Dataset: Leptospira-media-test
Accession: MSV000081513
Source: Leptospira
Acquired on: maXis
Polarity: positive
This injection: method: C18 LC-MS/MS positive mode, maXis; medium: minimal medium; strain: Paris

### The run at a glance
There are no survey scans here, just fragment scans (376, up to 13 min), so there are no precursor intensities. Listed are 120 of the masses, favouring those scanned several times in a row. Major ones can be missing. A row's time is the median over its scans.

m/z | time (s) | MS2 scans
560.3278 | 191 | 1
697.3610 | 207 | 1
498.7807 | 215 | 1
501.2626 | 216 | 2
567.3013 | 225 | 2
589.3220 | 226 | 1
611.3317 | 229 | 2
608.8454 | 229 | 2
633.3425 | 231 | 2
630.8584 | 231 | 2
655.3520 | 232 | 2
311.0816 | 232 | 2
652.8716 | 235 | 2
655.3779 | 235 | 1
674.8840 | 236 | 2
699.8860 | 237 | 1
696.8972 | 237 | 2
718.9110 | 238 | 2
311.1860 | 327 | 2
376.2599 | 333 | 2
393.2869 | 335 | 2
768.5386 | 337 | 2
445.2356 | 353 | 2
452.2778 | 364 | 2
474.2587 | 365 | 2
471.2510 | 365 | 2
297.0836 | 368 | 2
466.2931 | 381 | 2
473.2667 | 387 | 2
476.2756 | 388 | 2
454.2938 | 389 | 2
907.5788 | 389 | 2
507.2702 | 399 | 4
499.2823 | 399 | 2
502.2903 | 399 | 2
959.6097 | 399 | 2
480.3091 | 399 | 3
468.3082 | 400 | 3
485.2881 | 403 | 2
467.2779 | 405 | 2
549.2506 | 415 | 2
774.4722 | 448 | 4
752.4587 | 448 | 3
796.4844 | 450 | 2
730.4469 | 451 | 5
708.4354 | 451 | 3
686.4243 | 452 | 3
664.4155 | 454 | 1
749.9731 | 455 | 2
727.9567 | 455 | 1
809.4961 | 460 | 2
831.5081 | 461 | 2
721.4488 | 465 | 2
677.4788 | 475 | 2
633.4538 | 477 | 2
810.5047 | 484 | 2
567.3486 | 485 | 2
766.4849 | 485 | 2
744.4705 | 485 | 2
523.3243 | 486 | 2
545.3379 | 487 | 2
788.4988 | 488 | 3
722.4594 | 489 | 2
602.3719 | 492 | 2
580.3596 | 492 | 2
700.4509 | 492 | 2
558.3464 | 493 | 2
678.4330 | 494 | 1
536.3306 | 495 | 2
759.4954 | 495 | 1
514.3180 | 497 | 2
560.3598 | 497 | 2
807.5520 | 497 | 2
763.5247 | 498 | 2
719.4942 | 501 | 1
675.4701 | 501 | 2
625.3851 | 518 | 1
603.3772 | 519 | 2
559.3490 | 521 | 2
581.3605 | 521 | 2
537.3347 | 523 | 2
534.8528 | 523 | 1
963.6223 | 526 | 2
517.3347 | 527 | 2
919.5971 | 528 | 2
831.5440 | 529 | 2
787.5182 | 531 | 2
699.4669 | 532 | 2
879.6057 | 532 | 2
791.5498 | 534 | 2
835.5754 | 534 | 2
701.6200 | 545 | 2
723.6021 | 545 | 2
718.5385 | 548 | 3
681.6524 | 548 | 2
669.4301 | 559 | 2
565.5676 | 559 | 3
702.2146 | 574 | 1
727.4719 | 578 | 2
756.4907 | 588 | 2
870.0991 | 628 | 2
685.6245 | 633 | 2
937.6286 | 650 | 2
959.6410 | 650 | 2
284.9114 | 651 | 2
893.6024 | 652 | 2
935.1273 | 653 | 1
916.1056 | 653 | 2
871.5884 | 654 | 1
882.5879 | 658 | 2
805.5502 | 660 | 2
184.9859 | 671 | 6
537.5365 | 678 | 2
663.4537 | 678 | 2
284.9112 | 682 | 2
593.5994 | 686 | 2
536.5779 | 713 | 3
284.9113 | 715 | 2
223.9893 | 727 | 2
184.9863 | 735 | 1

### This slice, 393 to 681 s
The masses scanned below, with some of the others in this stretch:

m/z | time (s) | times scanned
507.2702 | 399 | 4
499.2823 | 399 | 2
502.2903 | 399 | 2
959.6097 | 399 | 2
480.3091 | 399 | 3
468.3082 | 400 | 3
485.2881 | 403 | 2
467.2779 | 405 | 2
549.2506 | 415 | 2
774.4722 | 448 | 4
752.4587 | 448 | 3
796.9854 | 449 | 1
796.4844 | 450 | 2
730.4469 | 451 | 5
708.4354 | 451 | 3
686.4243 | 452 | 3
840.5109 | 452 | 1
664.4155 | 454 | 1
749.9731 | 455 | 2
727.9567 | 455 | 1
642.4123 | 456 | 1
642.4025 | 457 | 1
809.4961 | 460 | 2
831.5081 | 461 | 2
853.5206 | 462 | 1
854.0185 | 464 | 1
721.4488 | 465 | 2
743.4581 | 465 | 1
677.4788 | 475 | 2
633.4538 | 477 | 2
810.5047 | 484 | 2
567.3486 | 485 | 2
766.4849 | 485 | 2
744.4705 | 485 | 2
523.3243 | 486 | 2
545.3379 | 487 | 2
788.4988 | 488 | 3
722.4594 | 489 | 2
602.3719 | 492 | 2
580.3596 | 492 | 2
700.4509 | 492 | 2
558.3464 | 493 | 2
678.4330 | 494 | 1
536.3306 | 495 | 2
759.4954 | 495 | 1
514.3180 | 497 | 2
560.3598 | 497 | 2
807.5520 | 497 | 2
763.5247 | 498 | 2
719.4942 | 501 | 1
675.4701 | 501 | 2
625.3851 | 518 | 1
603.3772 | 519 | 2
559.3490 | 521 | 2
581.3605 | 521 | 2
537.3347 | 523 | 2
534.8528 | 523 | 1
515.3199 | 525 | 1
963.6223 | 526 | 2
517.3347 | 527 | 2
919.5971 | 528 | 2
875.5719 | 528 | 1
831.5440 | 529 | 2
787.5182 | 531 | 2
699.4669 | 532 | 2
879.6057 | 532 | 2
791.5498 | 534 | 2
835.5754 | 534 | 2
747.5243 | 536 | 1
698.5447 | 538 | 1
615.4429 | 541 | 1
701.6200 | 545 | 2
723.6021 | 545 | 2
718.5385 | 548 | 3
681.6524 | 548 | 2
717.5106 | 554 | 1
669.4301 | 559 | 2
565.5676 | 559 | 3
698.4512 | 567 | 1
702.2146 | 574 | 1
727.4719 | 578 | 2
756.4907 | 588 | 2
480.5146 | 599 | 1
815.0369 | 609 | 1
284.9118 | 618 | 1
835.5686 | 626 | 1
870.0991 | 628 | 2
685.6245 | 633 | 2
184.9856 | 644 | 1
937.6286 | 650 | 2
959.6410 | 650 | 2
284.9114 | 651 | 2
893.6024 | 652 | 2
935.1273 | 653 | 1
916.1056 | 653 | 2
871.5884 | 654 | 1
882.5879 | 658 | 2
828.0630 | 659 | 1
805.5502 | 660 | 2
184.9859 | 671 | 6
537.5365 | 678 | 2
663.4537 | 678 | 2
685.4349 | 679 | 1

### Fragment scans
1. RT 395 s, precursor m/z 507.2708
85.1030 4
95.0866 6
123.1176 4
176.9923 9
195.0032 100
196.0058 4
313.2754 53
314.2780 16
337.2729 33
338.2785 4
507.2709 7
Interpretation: Likely the lipid LPG 16:0 (C22H45O9P, [M+Na]+).
Peaks:
507.2709 = C22H45NaO9P+ precursor
313.2754 = C19H37O3+
195.0032 = C3H9NaO6P+
176.9923 = C3H7NaO5P+

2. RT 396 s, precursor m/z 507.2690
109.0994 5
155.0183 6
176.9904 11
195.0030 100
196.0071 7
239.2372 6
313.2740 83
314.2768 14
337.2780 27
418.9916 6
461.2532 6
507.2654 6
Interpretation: Likely the lipid LPG 16:0 (C22H45O9P, [M+Na]+).
Peaks:
507.2654 = C22H45NaO9P+ precursor
313.2740 = C19H37O3+
239.2372 = C16H31O+
195.0030 = C3H9NaO6P+

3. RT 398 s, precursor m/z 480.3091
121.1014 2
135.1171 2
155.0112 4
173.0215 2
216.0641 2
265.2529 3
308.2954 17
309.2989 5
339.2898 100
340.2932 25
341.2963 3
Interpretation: [M+H]+ of LPE 18:1, C23H46NO7P (rule-based lipid annotation).
Peaks:
339.2898 = C21H39O3+
308.2954 = C20H38NO+

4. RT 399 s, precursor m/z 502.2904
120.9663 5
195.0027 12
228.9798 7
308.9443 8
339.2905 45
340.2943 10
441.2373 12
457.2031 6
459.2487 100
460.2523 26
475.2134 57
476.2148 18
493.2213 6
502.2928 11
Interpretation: Comes out with scan 3, and together they fit one molecule, C23H46NO7P, as [M+H]+ there and [M+Na]+ here. So this ion is probably C23H46NNaO7P+.
Peaks:
502.2928 = C23H46NNaO7P+ precursor
459.2487 = C21H41NaO7P+ (C2H5N lost)
441.2373 = C21H39NaO6P+ (C2H7NO lost)
339.2905 = C21H39O3+
195.0027 = C3H9NaO6P+

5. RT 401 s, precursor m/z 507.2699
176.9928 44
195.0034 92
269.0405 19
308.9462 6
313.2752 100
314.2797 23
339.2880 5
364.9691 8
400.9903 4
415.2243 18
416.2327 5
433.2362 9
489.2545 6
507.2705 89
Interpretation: Likely the lipid LPG 16:0 (C22H45O9P, [M+Na]+).
Peaks:
507.2705 = C22H45NaO9P+ precursor
433.2362 = C21H38O7P+
313.2752 = C19H37O3+
195.0034 = C3H9NaO6P+
176.9928 = C3H7NaO5P+

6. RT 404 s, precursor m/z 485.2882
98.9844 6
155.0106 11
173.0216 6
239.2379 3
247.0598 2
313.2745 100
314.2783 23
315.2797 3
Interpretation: Elutes with scan 1, and the two masses fit one molecule, C22H45O9P, as [M+Na]+ there and [M+H]+ here. [M+H]+ of LPG 16:0, C22H45O9P; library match, given at the level the spectrum supports.
Peaks:
313.2745 = C19H37O3+
239.2379 = C16H31O+
173.0216 = C3H10O6P+
155.0106 = C3H8O5P+

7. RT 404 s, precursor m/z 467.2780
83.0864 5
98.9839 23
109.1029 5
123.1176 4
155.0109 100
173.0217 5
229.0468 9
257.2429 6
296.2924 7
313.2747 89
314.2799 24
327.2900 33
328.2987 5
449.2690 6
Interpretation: A weak lead: LPG 16:0, C22H45O9P, [M+H-H2O]+.
Peaks:
327.2900 = C20H39O3+
313.2747 = C19H37O3+
229.0468 = C6H14O7P+
173.0217 = C3H10O6P+
155.0109 = C3H8O5P+
123.1176 = C9H15+
98.9839 = H4O4P+
83.0864 = C6H11+

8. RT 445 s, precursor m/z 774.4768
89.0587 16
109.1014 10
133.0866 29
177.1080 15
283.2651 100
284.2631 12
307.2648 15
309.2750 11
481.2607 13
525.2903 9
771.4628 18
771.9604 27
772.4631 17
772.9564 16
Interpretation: Fragments with one fitting formula: 109.1014 C8H13+, 89.0587 C4H9O2+.

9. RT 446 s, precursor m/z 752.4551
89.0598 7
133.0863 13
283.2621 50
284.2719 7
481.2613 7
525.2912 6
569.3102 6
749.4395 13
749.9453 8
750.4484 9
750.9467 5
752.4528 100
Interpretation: Fragments with one fitting formula: 89.0598 C4H9O2+.

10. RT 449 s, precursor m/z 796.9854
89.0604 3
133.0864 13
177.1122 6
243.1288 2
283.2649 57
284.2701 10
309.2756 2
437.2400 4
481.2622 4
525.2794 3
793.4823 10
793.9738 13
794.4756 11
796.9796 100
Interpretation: Fragments with one fitting formula: 89.0604 C4H9O2+.

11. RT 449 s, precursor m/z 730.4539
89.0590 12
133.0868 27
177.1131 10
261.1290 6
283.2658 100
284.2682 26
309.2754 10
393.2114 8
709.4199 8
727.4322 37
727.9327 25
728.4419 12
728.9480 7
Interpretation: Fragments with one fitting formula: 89.0590 C4H9O2+.

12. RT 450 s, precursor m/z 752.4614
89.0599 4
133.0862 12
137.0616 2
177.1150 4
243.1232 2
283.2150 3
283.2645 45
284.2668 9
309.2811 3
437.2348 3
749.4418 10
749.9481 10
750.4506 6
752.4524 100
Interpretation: Fragments with one fitting formula: 89.0599 C4H9O2+.

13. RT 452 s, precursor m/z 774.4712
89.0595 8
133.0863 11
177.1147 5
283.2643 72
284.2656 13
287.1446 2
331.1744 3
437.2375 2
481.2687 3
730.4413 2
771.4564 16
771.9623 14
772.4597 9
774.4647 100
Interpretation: Fragments with one fitting formula: 89.0595 C4H9O2+.

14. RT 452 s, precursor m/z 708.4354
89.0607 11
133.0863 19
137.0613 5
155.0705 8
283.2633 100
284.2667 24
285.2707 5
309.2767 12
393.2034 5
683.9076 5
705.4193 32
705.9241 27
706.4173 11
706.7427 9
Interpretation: Fragments with one fitting formula: 155.0705 C8H11O3+.

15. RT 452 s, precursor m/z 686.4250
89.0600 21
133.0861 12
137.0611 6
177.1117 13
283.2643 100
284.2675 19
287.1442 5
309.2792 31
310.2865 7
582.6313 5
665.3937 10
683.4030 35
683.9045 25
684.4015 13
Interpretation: Fragments with one fitting formula: 89.0600 C4H9O2+.

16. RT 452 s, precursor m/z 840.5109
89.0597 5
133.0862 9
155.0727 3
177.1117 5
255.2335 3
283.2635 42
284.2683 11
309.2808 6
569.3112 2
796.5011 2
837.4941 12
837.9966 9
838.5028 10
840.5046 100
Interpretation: Fragments with one fitting formula: 89.0597 C4H9O2+.

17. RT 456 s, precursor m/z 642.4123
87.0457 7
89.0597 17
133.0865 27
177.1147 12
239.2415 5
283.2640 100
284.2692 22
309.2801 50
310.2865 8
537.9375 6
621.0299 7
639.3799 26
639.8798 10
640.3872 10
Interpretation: Fragments with one fitting formula: 89.0597 C4H9O2+.

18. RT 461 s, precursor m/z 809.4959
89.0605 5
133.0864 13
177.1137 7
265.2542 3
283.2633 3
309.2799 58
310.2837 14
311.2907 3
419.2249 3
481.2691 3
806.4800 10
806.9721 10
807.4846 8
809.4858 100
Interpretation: Fragments with one fitting formula: 89.0605 C4H9O2+.

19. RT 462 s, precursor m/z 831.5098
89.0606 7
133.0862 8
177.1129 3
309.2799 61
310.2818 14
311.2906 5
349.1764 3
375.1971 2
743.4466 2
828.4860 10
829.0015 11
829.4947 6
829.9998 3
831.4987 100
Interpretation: Fragments with one fitting formula: 89.0606 C4H9O2+.

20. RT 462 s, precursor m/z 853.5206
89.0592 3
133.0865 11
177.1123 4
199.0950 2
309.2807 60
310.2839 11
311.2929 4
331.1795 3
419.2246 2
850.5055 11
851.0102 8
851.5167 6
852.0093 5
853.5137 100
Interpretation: Fragments with one fitting formula: 89.0592 C4H9O2+.

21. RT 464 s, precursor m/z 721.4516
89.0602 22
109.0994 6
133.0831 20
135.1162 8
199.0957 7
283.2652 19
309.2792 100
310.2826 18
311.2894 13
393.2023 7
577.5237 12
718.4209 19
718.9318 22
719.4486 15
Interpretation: Fragments with one fitting formula: 135.1162 C10H15+, 89.0602 C4H9O2+.

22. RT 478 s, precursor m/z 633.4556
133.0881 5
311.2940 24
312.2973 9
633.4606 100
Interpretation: Best ion formula, uncertain: C34H65O10+. A better scan would help confirm this.
Peaks:
633.4606 = C34H65O10+ precursor
311.2940 = C20H39O2+
Ranked candidates for C34H64O10 [M+H]+:
CCCCCCCCCCCCCCCCCC(=O)OCCOCCOCCOCCOCCOC(=O)CCCCC(=O)O 0.21
other 0.79

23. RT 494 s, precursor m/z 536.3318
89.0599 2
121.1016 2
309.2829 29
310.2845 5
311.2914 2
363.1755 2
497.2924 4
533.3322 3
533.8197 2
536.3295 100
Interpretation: Fragments with one fitting formula: 121.1016 C9H13+, 89.0599 C4H9O2+.

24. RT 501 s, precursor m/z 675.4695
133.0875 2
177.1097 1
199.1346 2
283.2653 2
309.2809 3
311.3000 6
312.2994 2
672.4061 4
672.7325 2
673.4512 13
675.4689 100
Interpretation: Best ion formula, uncertain: C34H68NaO11+. This ion alone may not settle the call.

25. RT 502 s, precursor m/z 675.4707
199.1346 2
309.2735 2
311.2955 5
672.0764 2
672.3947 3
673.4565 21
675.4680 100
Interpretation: Best ion formula, uncertain: C34H68NaO11+. This ion alone may not settle the call.

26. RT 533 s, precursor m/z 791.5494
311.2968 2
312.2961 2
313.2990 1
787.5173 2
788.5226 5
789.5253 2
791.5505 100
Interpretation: Composition C40H80NaO13+; not identified further. This ion alone may not settle the call.

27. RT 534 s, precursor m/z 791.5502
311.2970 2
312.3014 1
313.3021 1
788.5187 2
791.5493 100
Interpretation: Composition C40H80NaO13+; not identified further. This ion alone may not settle the call.

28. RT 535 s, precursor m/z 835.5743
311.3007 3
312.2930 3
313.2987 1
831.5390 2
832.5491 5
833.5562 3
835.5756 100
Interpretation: Best ion formula, uncertain: C42H84NaO14+.

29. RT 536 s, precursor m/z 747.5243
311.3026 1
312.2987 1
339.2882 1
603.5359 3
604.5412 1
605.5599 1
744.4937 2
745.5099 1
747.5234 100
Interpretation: Best ion formula, uncertain: C38H76NaO12+. A better scan would help confirm this.

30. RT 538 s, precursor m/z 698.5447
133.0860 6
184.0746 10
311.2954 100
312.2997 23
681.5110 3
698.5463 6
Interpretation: Tentatively CCCCCCCCCCCCCCCCCC(=O)OCCOCCOCCOCCOCCOCCOCCOCCOCCO or a related isomer (C36H72O11, [M+NH4]+).
Peaks:
698.5463 = C36H76NO11+ precursor
311.2954 = C20H39O2+
184.0746 = C12H10NO+

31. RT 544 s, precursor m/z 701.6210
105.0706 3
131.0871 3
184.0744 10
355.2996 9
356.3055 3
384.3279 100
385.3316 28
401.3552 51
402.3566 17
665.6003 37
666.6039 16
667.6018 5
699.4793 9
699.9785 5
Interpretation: Best ion formula, uncertain: C44H81N2O4+.
Peaks:
665.6003 = C44H77N2O2+ (2 H2O lost)
384.3279 = C26H42NO+
355.2996 = C25H39O+
Ranked candidates for C44H80N2O4 [M+H]+:
CCCCCCC(O)CCCCCCCCCCC(=O)NCc1cccc(CNC(=O)CCCCCCCCCCC(O)CCCCCC)c1 0.28
CCCCCCC(O)CCCCCCCCCCC(=O)NCc1ccc(CNC(=O)CCCCCCCCCCC(O)CCCCCC)cc1 0.17
CCCCCCCC(O)CCCCCCCCCC(=O)NCc1cccc(CNC(=O)CCCCCCCCCC(O)CCCCCCC)c1 0.03
other 0.52

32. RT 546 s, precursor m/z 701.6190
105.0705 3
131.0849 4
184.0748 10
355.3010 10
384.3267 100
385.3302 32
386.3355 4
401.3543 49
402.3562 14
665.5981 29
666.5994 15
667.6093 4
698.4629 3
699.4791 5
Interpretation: Best ion formula, uncertain: C44H81N2O4+.
Peaks:
665.5981 = C44H77N2O2+ (2 H2O lost)
401.3543 = C26H45N2O+
384.3267 = C26H42NO+
355.3010 = C25H39O+
184.0748 = C12H10NO+
131.0849 = C10H11+
Ranked candidates for C44H80N2O4 [M+H]+:
CCCCCCC(O)CCCCCCCCCCC(=O)NCc1cccc(CNC(=O)CCCCCCCCCCC(O)CCCCCC)c1 0.28
CCCCCCC(O)CCCCCCCCCCC(=O)NCc1ccc(CNC(=O)CCCCCCCCCCC(O)CCCCCC)cc1 0.17
CCCCCCCC(O)CCCCCCCCCC(=O)NCc1cccc(CNC(=O)CCCCCCCCCC(O)CCCCCCC)c1 0.03
other 0.52

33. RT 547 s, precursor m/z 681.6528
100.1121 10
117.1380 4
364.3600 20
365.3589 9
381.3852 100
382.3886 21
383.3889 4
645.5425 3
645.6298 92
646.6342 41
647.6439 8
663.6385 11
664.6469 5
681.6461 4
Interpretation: Tentatively CCCCCCC(O)CCCCCCCCCCC(=O)NCCCCCCNC(=O)CCCCCCCCCCC(O)CCCCCC or a related isomer (C42H84N2O4, [M+H]+). Class: Fatty Acyls.
Peaks:
681.6461 = C42H85N2O4+ precursor
663.6385 = C42H83N2O3+ (H2O lost)
645.6298 = C42H81N2O2+ (2 H2O lost)
381.3852 = C24H49N2O+
117.1380 = C6H17N2+
100.1121 = C6H14N+

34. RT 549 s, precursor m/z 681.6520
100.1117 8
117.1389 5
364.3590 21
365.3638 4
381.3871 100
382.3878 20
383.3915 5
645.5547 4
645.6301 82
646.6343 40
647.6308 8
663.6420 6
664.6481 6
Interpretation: Composition C42H85N2O4+; not identified further. Class: Fatty Acyls.
Peaks:
663.6420 = C42H83N2O3+ (H2O lost)
645.6301 = C42H81N2O2+ (2 H2O lost)
364.3590 = C24H46NO+
117.1389 = C6H17N2+
100.1117 = C6H14N+

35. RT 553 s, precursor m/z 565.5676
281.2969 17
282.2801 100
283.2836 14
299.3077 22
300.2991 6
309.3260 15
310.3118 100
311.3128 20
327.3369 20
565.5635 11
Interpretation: [M+H]+ of C36H72N2O2; probably N-[2-(hexadecanoylamino)ethyl]octadecanamide, CCCCCCCCCCCCCCCCCC(=O)NCCNC(=O)CCCCCCCCCCCCCCC or a near isomer.
Peaks:
565.5635 = C36H73N2O2+ precursor
327.3369 = C20H43N2O+
310.3118 = C20H40NO+
309.3260 = C20H41N2+
282.2801 = C18H36NO+

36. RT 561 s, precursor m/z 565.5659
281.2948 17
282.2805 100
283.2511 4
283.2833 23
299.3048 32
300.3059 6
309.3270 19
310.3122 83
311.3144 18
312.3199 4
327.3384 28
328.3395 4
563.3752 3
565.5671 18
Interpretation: [M+H]+ of C36H72N2O2; probably N-[2-(hexadecanoylamino)ethyl]octadecanamide, CCCCCCCCCCCCCCCCCC(=O)NCCNC(=O)CCCCCCCCCCCCCCC or a near isomer.
Peaks:
565.5671 = C36H73N2O2+ precursor
327.3384 = C20H43N2O+
310.3122 = C20H40NO+
309.3270 = C20H41N2+
299.3048 = C18H39N2O+
282.2805 = C18H36NO+
281.2948 = C18H37N2+

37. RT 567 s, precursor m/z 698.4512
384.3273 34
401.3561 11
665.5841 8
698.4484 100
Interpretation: Likely siloxane background ion. A better scan would help confirm this.

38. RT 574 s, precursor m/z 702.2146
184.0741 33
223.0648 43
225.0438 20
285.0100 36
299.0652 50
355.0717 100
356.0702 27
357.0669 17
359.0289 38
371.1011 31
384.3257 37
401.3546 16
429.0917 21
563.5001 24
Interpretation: Likely siloxane background ion.

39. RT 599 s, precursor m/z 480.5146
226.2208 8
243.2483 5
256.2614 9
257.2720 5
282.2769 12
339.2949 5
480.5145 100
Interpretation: Best ion formula, uncertain: C32H66NO+.

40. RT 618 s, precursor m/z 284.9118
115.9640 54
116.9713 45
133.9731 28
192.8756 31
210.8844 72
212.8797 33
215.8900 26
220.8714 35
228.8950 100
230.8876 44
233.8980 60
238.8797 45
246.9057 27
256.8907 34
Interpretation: Likely inorganic or metal-containing ion.

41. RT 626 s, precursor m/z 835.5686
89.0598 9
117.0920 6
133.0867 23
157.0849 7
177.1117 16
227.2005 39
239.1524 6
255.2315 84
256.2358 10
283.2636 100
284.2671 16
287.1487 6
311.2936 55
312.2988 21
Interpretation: Fragments with one fitting formula: 89.0598 C4H9O2+.

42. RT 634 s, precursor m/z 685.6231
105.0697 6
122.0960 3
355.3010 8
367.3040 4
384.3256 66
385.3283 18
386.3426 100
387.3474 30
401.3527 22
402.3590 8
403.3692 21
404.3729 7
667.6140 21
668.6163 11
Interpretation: Best ion formula, uncertain: C44H81N2O3+.
Peaks:
667.6140 = C44H79N2O2+ (H2O lost)
403.3692 = C26H47N2O+
401.3527 = C26H45N2O+
386.3426 = C26H44NO+
384.3256 = C26H42NO+
355.3010 = C25H39O+
105.0697 = C8H9+
Ranked candidates for C44H80N2O3 [M+H]+:
CCCCCCCCCCCCCCCCCC(=O)NCc1cccc(CNC(=O)CCCCCCCCCCC(O)CCCCCC)c1 0.26
other 0.74

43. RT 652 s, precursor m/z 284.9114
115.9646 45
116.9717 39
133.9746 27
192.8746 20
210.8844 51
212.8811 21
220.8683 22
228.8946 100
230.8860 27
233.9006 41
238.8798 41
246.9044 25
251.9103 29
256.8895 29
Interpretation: Likely inorganic or metal-containing ion.

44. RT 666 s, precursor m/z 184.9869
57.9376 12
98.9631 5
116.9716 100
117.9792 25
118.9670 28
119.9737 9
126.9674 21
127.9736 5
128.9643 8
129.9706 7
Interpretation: Likely inorganic or metal-containing ion.

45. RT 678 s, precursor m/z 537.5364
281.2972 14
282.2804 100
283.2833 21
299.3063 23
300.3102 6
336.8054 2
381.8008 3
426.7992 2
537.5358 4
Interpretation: Tentatively N-[2-(hexadecanoylamino)ethyl]hexadecanamide, CCCCCCCCCCCCCCCC(=O)NCCNC(=O)CCCCCCCCCCCCCCC or a related isomer (C34H68N2O2, [M+H]+). A better scan would help confirm this.
Peaks:
537.5358 = C34H69N2O2+ precursor
299.3063 = C18H39N2O+
282.2804 = C18H36NO+

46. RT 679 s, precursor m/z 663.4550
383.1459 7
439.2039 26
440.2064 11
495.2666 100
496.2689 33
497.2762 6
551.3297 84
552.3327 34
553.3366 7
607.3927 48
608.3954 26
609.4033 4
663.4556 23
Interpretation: Tris(2,4-di-tert-butylphenyl)phosphate, C42H63O4P, [M+H]+, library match (level 2). SMILES CC(C)(C)c1ccc(OP(=O)(Oc2ccc(C(C)(C)C)cc2C(C)(C)C)Oc2ccc(C(C)(C)C)cc2C(C)(C)C)c(C(C)(C)C)c1.
Peaks:
663.4556 = C42H64O4P+ precursor
609.4033 = C38H58O4P+ (C4H6 lost)
608.3954 = C38H57O4P+•
607.3927 = C38H56O4P+ (C4H8 lost)
551.3297 = C34H48O4P+
495.2666 = C30H40O4P+
439.2039 = C26H32O4P+

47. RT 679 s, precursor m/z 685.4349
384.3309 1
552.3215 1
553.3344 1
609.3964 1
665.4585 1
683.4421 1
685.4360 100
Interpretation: Elutes with scan 46, and the two masses fit one molecule, C42H63O4P, as [M+H]+ there and [M+Na]+ here. That would make the ion C42H63NaO4P+.

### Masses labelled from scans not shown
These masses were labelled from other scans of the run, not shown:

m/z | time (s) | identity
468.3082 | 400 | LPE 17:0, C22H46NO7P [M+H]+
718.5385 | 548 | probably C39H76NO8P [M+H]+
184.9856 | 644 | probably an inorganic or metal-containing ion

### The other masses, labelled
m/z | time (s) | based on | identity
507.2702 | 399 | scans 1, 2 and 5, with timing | probably [M+Na]+ of the molecule that gives 485.2881 (putatively LPG 16:0)
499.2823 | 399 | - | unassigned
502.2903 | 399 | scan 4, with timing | probably [M+Na]+ of the molecule that gives 480.3091 (LPE 18:1)
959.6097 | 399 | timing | probably [2M+H]+ of the molecule that gives 480.3091 (LPE 18:1)
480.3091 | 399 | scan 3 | LPE 18:1, C23H46NO7P [M+H]+
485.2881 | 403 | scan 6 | putatively LPG 16:0, C22H45O9P [M+H]+
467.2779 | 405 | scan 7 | tentatively LPG 16:0, C22H45O9P [M+H-H2O]+
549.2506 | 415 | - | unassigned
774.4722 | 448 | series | likely an ethoxylated polymer, one of a series 44.026 Da apart in neutral mass
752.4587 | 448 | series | likely an ethoxylated polymer, one of a series 44.026 Da apart in neutral mass
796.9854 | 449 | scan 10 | unassigned
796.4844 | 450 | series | likely an ethoxylated polymer, one of a series 44.026 Da apart in neutral mass
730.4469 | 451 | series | likely an ethoxylated polymer, one of a series 44.026 Da apart in neutral mass
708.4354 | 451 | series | likely an ethoxylated polymer, one of a series 44.026 Da apart in neutral mass
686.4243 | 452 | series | likely an ethoxylated polymer, one of a series 44.026 Da apart in neutral mass
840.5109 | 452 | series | likely an ethoxylated polymer, one of a series 44.026 Da apart in neutral mass
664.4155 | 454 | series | likely an ethoxylated polymer, one of a series 44.026 Da apart in neutral mass
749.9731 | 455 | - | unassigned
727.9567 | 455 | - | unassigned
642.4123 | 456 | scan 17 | unassigned
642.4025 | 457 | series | likely an ethoxylated polymer, one of a series 44.026 Da apart in neutral mass
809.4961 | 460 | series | likely an ethoxylated polymer, one of a series 44.026 Da apart in neutral mass
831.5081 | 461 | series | likely an ethoxylated polymer, one of a series 44.026 Da apart in neutral mass
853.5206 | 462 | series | likely an ethoxylated polymer, one of a series 44.026 Da apart in neutral mass
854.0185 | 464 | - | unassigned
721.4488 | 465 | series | likely an ethoxylated polymer, one of a series 44.026 Da apart in neutral mass
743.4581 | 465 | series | likely an ethoxylated polymer, one of a series 44.026 Da apart in neutral mass
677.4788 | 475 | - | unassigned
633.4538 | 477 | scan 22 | tentatively C34H65O10+
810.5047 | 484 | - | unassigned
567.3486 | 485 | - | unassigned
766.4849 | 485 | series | likely an ethoxylated polymer, one of a series 44.026 Da apart in neutral mass
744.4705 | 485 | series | likely an ethoxylated polymer, one of a series 44.026 Da apart in neutral mass
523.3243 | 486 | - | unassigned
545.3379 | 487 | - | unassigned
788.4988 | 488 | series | likely an ethoxylated polymer, one of a series 44.026 Da apart in neutral mass
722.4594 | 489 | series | likely an ethoxylated polymer, one of a series 44.026 Da apart in neutral mass
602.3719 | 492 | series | likely an ethoxylated polymer, one of a series 44.026 Da apart in neutral mass
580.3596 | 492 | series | likely an ethoxylated polymer, one of a series 44.026 Da apart in neutral mass
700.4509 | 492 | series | likely an ethoxylated polymer, one of a series 44.026 Da apart in neutral mass
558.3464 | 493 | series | likely an ethoxylated polymer, one of a series 44.026 Da apart in neutral mass
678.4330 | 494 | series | likely an ethoxylated polymer, one of a series 44.026 Da apart in neutral mass
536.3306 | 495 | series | likely an ethoxylated polymer, one of a series 44.026 Da apart in neutral mass
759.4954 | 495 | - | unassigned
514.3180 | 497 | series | likely an ethoxylated polymer, one of a series 44.026 Da apart in neutral mass
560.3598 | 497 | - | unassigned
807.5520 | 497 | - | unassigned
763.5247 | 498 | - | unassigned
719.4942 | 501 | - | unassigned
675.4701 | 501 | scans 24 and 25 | tentatively C34H68NaO11+
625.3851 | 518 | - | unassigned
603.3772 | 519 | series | likely an ethoxylated polymer, one of a series 44.026 Da apart in neutral mass
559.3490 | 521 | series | likely an ethoxylated polymer, one of a series 44.026 Da apart in neutral mass
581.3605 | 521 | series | likely an ethoxylated polymer, one of a series 44.026 Da apart in neutral mass
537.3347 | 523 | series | likely an ethoxylated polymer, one of a series 44.026 Da apart in neutral mass
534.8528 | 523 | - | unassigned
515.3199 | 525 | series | likely an ethoxylated polymer, one of a series 44.026 Da apart in neutral mass
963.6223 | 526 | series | likely an ethoxylated polymer, one of a series 44.026 Da apart in neutral mass
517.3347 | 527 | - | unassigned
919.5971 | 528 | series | likely an ethoxylated polymer, one of a series 44.026 Da apart in neutral mass
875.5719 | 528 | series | likely an ethoxylated polymer, one of a series 44.026 Da apart in neutral mass
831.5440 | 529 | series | likely an ethoxylated polymer, one of a series 44.026 Da apart in neutral mass
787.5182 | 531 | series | likely an ethoxylated polymer, one of a series 44.026 Da apart in neutral mass
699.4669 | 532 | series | likely an ethoxylated polymer, one of a series 44.026 Da apart in neutral mass
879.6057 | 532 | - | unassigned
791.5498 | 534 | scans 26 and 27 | probably C40H80NaO13+
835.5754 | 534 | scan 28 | tentatively C42H84NaO14+
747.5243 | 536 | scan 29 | tentatively C38H76NaO12+
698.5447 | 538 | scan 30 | tentatively CCCCCCCCCCCCCCCCCC(=O)OCCOCCOCCOCCOCCOCCOCCOCCOCCO or an isomer, C36H72O11 [M+NH4]+, usually a lab contaminant
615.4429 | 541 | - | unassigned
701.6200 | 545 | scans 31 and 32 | tentatively C44H81N2O4+
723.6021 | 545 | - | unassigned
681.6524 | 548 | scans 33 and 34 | tentatively CCCCCCC(O)CCCCCCCCCCC(=O)NCCCCCCNC(=O)CCCCCCCCCCC(O)CCCCCC or an isomer, C42H84N2O4 [M+H]+, usually a lab contaminant
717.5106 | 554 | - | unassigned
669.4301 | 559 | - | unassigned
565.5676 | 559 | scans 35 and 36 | likely N-[2-(hexadecanoylamino)ethyl]octadecanamide or an isomer, C36H72N2O2 [M+H]+, usually a lab contaminant
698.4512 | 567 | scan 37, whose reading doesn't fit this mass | unassigned
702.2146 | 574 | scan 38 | probably a siloxane background ion
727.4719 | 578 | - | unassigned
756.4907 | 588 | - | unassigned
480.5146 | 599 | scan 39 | tentatively C32H66NO+
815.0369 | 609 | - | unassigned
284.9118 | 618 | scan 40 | probably an inorganic or metal-containing ion
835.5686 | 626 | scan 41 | unassigned
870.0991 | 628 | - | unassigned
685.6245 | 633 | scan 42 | tentatively C44H81N2O3+
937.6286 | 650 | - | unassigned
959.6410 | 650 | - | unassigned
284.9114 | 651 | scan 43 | probably an inorganic or metal-containing ion
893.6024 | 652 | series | likely an ethoxylated polymer, one of a series 44.026 Da apart in neutral mass
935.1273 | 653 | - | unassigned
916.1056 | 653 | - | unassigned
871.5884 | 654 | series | likely an ethoxylated polymer, one of a series 44.026 Da apart in neutral mass
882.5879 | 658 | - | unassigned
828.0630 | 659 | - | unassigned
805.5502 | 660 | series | likely an ethoxylated polymer, one of a series 44.026 Da apart in neutral mass
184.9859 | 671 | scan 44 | probably an inorganic or metal-containing ion
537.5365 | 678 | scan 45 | tentatively N-[2-(hexadecanoylamino)ethyl]hexadecanamide or an isomer, C34H68N2O2 [M+H]+, usually a lab contaminant
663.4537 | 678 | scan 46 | putatively Tris(2,4-di-tert-butylphenyl)phosphate, C42H63O4P [M+H]+, usually a lab contaminant
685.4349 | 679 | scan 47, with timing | probably [M+Na]+ of the molecule that gives 663.4537 (putatively Tris(2,4-di-tert-butylphenyl)phosphate), usually a lab contaminant

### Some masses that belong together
- At 399 s, 3 masses probably come from one molecule, LPE 18:1 (C23H46NO7P): 480.3091 [M+H]+, 502.2903 [M+Na]+ and 959.6097 [2M+H]+.
- At 403 s, 2 masses probably come from one molecule, putatively LPG 16:0 (C22H45O9P): 485.2881 [M+H]+ and 507.2702 [M+Na]+.
- At 678 s, 2 masses probably come from one molecule, putatively Tris(2,4-di-tert-butylphenyl)phosphate (C42H63O4P), usually a lab contaminant: 663.4537 [M+H]+ and 685.4349 [M+Na]+.